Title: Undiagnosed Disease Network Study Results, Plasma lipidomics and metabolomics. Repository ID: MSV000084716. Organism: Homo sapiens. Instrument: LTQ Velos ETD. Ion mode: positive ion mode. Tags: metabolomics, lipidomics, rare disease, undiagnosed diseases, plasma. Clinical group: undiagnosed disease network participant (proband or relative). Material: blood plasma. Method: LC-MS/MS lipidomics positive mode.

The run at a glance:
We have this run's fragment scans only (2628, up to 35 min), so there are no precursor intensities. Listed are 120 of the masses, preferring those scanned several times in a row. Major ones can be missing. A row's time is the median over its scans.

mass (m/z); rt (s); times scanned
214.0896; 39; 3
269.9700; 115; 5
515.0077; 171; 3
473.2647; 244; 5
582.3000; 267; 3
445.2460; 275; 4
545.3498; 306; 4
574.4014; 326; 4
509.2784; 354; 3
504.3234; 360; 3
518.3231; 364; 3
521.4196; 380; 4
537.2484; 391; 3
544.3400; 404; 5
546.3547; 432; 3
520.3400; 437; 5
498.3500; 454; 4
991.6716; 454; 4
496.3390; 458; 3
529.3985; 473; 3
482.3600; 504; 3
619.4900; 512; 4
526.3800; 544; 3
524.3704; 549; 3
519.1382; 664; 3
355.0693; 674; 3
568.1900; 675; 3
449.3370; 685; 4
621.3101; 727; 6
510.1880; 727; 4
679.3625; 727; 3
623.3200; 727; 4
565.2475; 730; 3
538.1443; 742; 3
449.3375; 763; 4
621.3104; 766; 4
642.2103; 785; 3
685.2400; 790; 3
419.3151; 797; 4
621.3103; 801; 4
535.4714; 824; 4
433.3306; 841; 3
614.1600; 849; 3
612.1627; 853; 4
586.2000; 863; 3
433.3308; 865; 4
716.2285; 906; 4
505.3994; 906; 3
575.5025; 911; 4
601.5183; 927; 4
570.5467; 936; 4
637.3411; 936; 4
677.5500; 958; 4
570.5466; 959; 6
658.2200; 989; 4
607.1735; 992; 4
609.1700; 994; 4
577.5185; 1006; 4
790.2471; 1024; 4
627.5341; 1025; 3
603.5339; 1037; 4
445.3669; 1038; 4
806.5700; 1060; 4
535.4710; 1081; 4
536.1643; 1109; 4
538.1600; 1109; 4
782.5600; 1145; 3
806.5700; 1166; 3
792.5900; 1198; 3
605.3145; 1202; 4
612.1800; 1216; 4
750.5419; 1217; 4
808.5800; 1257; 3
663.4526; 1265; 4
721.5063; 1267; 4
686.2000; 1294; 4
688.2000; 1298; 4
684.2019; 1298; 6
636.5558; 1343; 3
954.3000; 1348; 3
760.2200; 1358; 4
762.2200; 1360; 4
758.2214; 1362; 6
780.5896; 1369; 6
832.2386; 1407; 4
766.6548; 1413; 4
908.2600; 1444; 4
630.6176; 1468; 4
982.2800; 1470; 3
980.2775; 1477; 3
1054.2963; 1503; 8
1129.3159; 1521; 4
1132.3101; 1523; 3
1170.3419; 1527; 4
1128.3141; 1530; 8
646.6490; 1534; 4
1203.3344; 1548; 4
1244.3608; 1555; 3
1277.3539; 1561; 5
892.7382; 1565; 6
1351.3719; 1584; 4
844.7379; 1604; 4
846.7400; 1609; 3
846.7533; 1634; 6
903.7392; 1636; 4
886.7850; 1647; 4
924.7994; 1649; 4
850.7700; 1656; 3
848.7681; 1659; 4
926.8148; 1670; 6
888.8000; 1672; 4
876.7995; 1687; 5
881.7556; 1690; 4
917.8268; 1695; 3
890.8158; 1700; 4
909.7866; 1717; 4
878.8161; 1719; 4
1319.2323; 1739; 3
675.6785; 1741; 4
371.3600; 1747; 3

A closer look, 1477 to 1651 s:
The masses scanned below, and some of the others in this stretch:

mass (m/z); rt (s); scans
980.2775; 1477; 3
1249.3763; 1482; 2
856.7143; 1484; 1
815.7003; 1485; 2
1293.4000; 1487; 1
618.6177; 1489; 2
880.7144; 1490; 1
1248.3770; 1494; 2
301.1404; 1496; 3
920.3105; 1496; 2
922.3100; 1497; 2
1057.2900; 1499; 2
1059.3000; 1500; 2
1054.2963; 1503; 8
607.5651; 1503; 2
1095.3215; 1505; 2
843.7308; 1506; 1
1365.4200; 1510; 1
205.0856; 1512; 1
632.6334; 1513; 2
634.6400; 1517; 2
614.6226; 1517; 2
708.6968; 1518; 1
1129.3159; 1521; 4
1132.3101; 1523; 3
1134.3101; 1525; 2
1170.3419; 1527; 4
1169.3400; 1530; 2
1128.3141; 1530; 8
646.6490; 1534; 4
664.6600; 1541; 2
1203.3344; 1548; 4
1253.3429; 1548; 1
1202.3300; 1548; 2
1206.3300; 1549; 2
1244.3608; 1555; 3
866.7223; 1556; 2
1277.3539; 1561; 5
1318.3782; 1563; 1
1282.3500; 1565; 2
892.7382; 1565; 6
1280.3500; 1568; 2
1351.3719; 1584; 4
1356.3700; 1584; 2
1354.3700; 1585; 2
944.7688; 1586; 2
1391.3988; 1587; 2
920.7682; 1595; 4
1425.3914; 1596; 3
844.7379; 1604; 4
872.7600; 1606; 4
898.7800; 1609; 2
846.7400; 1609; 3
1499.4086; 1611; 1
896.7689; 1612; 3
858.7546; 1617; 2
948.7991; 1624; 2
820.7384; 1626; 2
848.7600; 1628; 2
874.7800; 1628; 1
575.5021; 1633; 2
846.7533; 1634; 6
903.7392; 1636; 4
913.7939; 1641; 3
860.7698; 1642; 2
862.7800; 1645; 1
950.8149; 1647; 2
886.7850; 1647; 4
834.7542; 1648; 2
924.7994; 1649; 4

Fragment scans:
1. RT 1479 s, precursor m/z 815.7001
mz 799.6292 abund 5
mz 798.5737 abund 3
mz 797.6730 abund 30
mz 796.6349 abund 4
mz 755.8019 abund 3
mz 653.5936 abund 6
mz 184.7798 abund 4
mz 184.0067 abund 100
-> Tentative composition C47H96N2O6P+. A better scan would help confirm this.

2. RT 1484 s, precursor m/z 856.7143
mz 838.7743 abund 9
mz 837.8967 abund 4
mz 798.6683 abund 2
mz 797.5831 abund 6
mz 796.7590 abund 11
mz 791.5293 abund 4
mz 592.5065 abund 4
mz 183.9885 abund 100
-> Tentative composition C50H99NO7P+. A better scan would help confirm this.

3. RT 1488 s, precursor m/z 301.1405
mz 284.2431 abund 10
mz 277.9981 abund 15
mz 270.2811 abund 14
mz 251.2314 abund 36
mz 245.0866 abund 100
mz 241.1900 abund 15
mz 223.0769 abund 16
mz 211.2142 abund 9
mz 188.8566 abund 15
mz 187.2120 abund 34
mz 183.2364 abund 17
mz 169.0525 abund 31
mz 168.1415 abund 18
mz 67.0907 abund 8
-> Tentative composition C16H22NaO4+. A better scan would help confirm this.

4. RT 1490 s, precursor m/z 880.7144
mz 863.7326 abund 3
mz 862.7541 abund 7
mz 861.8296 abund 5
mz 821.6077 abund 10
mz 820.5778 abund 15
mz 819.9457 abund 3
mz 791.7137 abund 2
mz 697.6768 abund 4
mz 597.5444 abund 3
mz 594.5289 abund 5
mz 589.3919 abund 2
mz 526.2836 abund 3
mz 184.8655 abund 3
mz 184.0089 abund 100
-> Tentative composition C52H99NO7P+. A better scan would help confirm this.

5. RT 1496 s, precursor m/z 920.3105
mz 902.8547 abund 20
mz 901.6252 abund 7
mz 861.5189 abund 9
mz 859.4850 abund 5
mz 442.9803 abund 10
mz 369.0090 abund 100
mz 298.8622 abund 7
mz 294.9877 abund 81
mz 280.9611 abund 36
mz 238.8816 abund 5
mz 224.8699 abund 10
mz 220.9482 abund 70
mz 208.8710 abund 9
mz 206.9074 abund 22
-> Likely siloxane background ion. A better scan would help confirm this.

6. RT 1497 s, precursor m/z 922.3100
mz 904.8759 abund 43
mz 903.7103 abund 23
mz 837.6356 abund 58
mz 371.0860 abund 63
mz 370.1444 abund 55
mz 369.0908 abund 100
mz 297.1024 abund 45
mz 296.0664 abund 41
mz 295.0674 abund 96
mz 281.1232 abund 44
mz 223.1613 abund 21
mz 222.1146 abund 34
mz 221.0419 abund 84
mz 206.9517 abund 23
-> Likely siloxane background ion. A better scan would help confirm this.

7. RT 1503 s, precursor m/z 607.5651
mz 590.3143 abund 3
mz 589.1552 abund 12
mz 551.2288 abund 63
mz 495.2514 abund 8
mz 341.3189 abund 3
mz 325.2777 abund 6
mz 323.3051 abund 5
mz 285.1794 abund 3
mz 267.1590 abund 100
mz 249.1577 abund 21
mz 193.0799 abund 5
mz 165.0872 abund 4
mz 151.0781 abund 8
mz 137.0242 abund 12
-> Tentative composition C39H75O4+.

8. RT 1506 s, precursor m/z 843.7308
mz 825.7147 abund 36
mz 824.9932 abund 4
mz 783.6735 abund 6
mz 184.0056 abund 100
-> Tentative composition C49H100N2O6P+. A better scan would help confirm this.

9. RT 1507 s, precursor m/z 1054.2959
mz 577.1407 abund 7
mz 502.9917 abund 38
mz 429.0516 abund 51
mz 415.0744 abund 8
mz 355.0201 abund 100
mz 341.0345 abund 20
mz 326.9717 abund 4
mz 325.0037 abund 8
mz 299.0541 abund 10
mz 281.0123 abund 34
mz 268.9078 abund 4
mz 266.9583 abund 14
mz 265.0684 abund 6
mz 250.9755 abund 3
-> Likely siloxane background ion. A better scan would help confirm this.

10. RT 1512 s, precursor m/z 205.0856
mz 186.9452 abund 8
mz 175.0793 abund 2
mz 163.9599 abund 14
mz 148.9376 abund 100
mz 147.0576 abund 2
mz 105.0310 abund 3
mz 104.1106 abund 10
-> Ion formula C12H13O3+; adduct and structure open. A better scan would help confirm this. Some main peaks are unassigned, so the spectrum may be mixed.

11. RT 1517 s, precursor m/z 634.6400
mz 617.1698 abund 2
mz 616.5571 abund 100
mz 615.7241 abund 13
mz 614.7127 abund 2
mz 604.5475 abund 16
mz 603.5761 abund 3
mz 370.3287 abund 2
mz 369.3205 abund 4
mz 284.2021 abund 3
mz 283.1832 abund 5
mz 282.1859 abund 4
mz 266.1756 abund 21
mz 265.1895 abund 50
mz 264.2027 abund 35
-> Tentative composition C42H82NO2+. The selected precursor is its M+2 isotope peak.

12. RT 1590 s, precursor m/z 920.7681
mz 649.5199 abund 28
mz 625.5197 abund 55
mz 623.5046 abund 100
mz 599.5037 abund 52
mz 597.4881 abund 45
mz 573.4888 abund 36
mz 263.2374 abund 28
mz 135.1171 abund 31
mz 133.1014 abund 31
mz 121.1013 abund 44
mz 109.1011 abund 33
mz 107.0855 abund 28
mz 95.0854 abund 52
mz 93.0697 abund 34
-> triacylglycerol; TG 56:8; C59H98O6; [M+NH4]+.
Fragment ions:
93.0697 = C7H9+
95.0854 = C7H11+
107.0855 = C8H11+
109.1011 = C8H13+
121.1013 = C9H13+
133.1014 = C10H13+
135.1171 = C10H15+
263.2374 = C18H31O+
573.4888 = C37H65O4+
597.4881 = C39H65O4+
599.5037 = C39H67O4+
623.5046 = C41H67O4+
625.5197 = C41H69O4+
649.5199 = C43H69O4+

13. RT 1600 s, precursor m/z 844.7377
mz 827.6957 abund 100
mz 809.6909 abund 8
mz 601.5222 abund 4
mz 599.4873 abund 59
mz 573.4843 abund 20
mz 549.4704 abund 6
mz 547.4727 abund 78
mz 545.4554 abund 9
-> Level 3: TG 50:4 | C53H94O6 | [M+NH4]+.
Fragment ions:
545.4554 = C35H61O4+
547.4727 = C35H63O4+

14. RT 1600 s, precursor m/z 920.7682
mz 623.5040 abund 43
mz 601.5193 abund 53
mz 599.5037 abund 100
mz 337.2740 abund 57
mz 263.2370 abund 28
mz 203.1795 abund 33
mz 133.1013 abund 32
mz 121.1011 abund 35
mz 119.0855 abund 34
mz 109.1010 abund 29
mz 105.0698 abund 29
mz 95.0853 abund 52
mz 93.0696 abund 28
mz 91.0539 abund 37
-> Lipid: TG 56:8 (C59H98O6, [M+NH4]+). Only the total of carbons and double bonds is known.
Fragment ions:
91.0539 = C7H7+
93.0696 = C7H9+
95.0853 = C7H11+
105.0698 = C8H9+
109.1010 = C8H13+
119.0855 = C9H11+
121.1011 = C9H13+
133.1013 = C10H13+
203.1795 = C15H23+
263.2370 = C18H31O+
337.2740 = C21H37O3+
599.5037 = C39H67O4+
601.5193 = C39H69O4+
623.5040 = C41H67O4+

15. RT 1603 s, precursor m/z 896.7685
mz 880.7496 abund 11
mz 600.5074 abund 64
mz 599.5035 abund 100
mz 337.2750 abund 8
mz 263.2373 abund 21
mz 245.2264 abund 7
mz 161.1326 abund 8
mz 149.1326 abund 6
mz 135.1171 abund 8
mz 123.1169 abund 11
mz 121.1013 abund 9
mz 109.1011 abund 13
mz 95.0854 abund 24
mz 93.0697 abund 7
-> Level 3: TG 54:6 | C57H98O6 | [M+NH4]+.
Fragment ions:
93.0697 = C7H9+
95.0854 = C7H11+
109.1011 = C8H13+
121.1013 = C9H13+
123.1169 = C9H15+
135.1171 = C10H15+
149.1326 = C11H17+
161.1326 = C12H17+
245.2264 = C18H29+
263.2373 = C18H31O+
337.2750 = C21H37O3+
599.5035 = C39H67O4+
880.7496 = C57H100O6+•

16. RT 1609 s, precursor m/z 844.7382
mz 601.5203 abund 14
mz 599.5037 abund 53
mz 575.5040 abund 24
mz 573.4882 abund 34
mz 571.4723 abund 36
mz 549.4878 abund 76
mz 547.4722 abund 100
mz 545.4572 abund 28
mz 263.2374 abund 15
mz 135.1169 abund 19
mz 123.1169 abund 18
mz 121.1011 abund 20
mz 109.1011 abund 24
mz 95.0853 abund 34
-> Lipid: TG 50:4 (C53H94O6, [M+NH4]+). Only the total of carbons and double bonds is known.
Fragment ions:
95.0853 = C7H11+
109.1011 = C8H13+
121.1011 = C9H13+
123.1169 = C9H15+
135.1169 = C10H15+
263.2374 = C18H31O+
545.4572 = C35H61O4+
547.4722 = C35H63O4+
549.4878 = C35H65O4+
571.4723 = C37H63O4+
573.4882 = C37H65O4+
575.5040 = C37H67O4+
599.5037 = C39H67O4+
601.5203 = C39H69O4+

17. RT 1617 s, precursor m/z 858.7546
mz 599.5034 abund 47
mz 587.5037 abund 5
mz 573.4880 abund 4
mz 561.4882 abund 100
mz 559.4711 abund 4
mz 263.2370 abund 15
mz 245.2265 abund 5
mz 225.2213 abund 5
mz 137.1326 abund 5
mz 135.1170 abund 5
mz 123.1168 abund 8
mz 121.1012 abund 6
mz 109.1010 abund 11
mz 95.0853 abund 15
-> [M+NH4]+ of TG 51:4, C54H96O6 (rule-based lipid annotation). Only the total of carbons and double bonds is known.
Fragment ions:
95.0853 = C7H11+
109.1010 = C8H13+
121.1012 = C9H13+
123.1168 = C9H15+
135.1170 = C10H15+
137.1326 = C10H17+
225.2213 = C15H29O+
245.2265 = C18H29+
263.2370 = C18H31O+
559.4711 = C36H63O4+
561.4882 = C36H65O4+
573.4880 = C37H65O4+
587.5037 = C38H67O4+
599.5034 = C39H67O4+

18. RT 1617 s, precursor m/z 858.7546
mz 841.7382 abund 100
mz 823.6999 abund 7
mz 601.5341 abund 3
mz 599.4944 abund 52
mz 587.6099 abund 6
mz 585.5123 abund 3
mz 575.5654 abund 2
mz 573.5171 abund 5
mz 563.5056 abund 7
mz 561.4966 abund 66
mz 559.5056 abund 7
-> Tentative composition C54H100NO6+.

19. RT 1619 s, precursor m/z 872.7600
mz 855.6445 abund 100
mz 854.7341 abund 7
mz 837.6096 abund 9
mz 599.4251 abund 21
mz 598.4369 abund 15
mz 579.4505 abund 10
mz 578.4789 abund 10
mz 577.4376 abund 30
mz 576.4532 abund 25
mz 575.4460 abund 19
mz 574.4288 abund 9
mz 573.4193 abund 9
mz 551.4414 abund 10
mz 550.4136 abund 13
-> Ion formula C55H100NO6+; adduct and structure open. The selected precursor is its M+2 isotope peak.

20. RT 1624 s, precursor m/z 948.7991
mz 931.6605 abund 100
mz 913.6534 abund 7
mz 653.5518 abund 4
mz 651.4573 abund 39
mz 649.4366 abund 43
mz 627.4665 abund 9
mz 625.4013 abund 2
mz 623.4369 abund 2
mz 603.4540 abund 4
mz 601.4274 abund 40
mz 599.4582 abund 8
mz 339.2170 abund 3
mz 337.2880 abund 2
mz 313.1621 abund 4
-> Tentative composition C61H106NO6+. A better scan would help confirm this. Some main peaks are unassigned, so the spectrum may be mixed.

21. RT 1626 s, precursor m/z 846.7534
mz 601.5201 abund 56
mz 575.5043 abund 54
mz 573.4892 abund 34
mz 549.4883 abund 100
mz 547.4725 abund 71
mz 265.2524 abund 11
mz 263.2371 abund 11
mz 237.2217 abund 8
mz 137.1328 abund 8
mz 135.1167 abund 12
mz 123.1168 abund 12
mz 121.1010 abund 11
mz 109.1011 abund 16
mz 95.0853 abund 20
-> Level 3: TG 50:3 | C53H96O6 | [M+NH4]+.
Fragment ions:
95.0853 = C7H11+
109.1011 = C8H13+
121.1010 = C9H13+
123.1168 = C9H15+
135.1167 = C10H15+
137.1328 = C10H17+
237.2217 = C16H29O+
263.2371 = C18H31O+
265.2524 = C18H33O+
547.4725 = C35H63O4+
549.4883 = C35H65O4+
573.4892 = C37H65O4+
575.5043 = C37H67O4+
601.5201 = C39H69O4+

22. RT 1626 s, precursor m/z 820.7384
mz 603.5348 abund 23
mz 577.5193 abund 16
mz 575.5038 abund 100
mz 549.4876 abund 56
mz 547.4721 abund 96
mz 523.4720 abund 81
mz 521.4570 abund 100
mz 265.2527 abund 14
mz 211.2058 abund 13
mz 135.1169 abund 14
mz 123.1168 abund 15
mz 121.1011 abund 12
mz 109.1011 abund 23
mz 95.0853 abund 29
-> [M+NH4]+ of TG 48:2, C51H94O6 (rule-based lipid annotation).
Fragment ions:
95.0853 = C7H11+
109.1011 = C8H13+
121.1011 = C9H13+
123.1168 = C9H15+
135.1169 = C10H15+
211.2058 = C14H27O+
265.2527 = C18H33O+
521.4570 = C33H61O4+
523.4720 = C33H63O4+
547.4721 = C35H63O4+
549.4876 = C35H65O4+
575.5038 = C37H67O4+
577.5193 = C37H69O4+
603.5348 = C39H71O4+

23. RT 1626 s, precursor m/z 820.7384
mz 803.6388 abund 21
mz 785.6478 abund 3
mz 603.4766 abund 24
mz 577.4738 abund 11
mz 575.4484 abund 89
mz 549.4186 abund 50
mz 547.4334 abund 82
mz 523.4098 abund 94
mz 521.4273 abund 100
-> Ion formula C51H98NO6+; adduct and structure open. A better scan would help confirm this. Some main peaks are unassigned, so the spectrum may be mixed.

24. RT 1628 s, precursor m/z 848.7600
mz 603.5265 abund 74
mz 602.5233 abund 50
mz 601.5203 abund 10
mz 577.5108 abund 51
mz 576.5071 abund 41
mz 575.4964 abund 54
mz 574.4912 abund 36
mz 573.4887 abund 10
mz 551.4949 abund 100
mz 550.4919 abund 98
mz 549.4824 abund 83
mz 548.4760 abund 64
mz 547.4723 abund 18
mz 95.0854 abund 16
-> Ion formula C53H100NO6+; adduct and structure open. The selected precursor is its M+2 isotope peak.

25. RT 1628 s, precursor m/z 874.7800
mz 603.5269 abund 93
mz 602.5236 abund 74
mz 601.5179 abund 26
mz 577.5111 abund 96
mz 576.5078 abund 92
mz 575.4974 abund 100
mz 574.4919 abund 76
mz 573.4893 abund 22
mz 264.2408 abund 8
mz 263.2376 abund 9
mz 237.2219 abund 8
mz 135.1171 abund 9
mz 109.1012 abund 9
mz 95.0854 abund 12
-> Low-mass fragments fit 135.1171 C10H15+, 109.1012 C8H13+, 95.0854 C7H11+.

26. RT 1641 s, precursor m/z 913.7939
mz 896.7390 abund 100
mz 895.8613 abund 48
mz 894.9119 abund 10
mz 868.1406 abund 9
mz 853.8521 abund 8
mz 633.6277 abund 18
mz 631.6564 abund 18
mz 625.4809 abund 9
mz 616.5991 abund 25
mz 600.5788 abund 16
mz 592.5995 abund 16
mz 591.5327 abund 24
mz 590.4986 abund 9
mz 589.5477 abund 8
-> Tentative composition C57H105N2O6+. Another ion of the same compound would help confirm this.

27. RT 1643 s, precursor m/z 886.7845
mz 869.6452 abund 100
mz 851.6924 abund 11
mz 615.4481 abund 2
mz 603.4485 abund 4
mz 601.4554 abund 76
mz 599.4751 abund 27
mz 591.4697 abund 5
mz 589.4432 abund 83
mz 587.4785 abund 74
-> Tentative composition C56H104NO6+. Some main peaks are unassigned, so the spectrum may be mixed.

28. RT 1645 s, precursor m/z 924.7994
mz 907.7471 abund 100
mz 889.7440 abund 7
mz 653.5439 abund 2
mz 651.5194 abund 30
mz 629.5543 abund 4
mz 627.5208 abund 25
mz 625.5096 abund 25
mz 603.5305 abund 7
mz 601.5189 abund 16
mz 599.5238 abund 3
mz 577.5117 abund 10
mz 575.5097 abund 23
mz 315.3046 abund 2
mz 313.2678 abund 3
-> Tentative composition C59H106NO6+.

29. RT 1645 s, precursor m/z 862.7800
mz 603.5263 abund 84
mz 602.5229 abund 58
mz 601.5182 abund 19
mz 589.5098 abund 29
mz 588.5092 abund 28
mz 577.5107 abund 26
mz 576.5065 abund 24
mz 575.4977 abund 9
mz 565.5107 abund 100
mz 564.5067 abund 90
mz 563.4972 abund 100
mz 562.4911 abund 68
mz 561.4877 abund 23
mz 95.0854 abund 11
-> Low-mass fragments fit 95.0854 C7H11+.

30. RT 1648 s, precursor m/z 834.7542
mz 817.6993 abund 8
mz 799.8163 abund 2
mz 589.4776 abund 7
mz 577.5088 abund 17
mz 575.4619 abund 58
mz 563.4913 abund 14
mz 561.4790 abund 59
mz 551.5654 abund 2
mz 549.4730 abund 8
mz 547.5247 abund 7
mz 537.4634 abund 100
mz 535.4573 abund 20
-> Ion formula C52H100NO6+; adduct and structure open. Some main peaks are unassigned, so the spectrum may be mixed.

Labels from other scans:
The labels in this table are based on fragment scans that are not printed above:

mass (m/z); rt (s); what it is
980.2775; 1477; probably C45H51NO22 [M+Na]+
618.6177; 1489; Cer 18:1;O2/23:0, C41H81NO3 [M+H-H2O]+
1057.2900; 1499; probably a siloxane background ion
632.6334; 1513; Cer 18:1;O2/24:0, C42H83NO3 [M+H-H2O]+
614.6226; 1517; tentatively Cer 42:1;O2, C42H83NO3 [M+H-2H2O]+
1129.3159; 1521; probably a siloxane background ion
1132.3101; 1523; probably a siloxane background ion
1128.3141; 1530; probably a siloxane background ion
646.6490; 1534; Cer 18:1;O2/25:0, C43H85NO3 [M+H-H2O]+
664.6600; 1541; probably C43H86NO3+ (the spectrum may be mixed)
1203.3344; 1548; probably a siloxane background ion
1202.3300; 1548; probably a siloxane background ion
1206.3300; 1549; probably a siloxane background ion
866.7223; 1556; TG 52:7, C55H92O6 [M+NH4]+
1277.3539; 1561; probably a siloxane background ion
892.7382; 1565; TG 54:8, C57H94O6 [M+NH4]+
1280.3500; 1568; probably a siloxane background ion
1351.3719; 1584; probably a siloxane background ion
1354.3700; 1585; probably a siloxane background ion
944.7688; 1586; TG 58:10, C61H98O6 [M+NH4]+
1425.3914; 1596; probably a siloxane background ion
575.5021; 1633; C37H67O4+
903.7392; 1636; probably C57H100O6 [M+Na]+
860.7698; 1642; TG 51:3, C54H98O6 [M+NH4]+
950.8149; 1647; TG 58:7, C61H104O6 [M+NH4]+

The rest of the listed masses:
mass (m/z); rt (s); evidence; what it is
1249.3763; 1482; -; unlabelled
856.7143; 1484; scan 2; tentatively C50H99NO7P+
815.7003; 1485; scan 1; tentatively C47H96N2O6P+
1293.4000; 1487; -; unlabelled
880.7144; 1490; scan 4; tentatively C52H99NO7P+
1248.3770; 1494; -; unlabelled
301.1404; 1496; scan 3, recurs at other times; tentatively C16H22NaO4+ (perhaps background, or a peak's tail)
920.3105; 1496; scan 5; probably a siloxane background ion
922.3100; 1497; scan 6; probably a siloxane background ion
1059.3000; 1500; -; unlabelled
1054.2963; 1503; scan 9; probably a siloxane background ion
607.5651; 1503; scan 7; tentatively C39H75O4+
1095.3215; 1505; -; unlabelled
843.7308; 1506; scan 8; tentatively C49H100N2O6P+
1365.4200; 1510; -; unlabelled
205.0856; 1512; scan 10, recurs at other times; probably C12H13O3+ (the spectrum may be mixed) (perhaps background, or a peak's tail)
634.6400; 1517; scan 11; perhaps an isotope peak of C42H82NO2+
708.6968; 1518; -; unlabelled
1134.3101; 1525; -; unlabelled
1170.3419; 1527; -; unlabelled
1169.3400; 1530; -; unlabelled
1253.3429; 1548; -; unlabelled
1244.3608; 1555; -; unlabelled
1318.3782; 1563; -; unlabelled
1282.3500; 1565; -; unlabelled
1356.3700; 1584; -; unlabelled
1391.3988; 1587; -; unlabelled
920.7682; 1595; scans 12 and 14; TG 56:8, C59H98O6 [M+NH4]+
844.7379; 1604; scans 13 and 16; TG 50:4, C53H94O6 [M+NH4]+
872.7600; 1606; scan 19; perhaps an isotope peak of C55H100NO6+
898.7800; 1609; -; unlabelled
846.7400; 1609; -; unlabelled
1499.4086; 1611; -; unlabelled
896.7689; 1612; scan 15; TG 54:6, C57H98O6 [M+NH4]+
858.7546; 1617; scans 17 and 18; TG 51:4, C54H96O6 [M+NH4]+
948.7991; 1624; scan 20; tentatively C61H106NO6+ (the spectrum may be mixed)
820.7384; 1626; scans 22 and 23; TG 48:2, C51H94O6 [M+NH4]+
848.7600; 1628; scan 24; perhaps an isotope peak of C53H100NO6+
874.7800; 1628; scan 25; unlabelled
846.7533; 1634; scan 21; TG 50:3, C53H96O6 [M+NH4]+
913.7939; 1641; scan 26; tentatively C57H105N2O6+
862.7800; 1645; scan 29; unlabelled
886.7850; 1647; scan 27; tentatively C56H104NO6+ (the spectrum may be mixed)
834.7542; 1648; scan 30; probably C52H100NO6+ (the spectrum may be mixed)
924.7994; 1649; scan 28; tentatively C59H106NO6+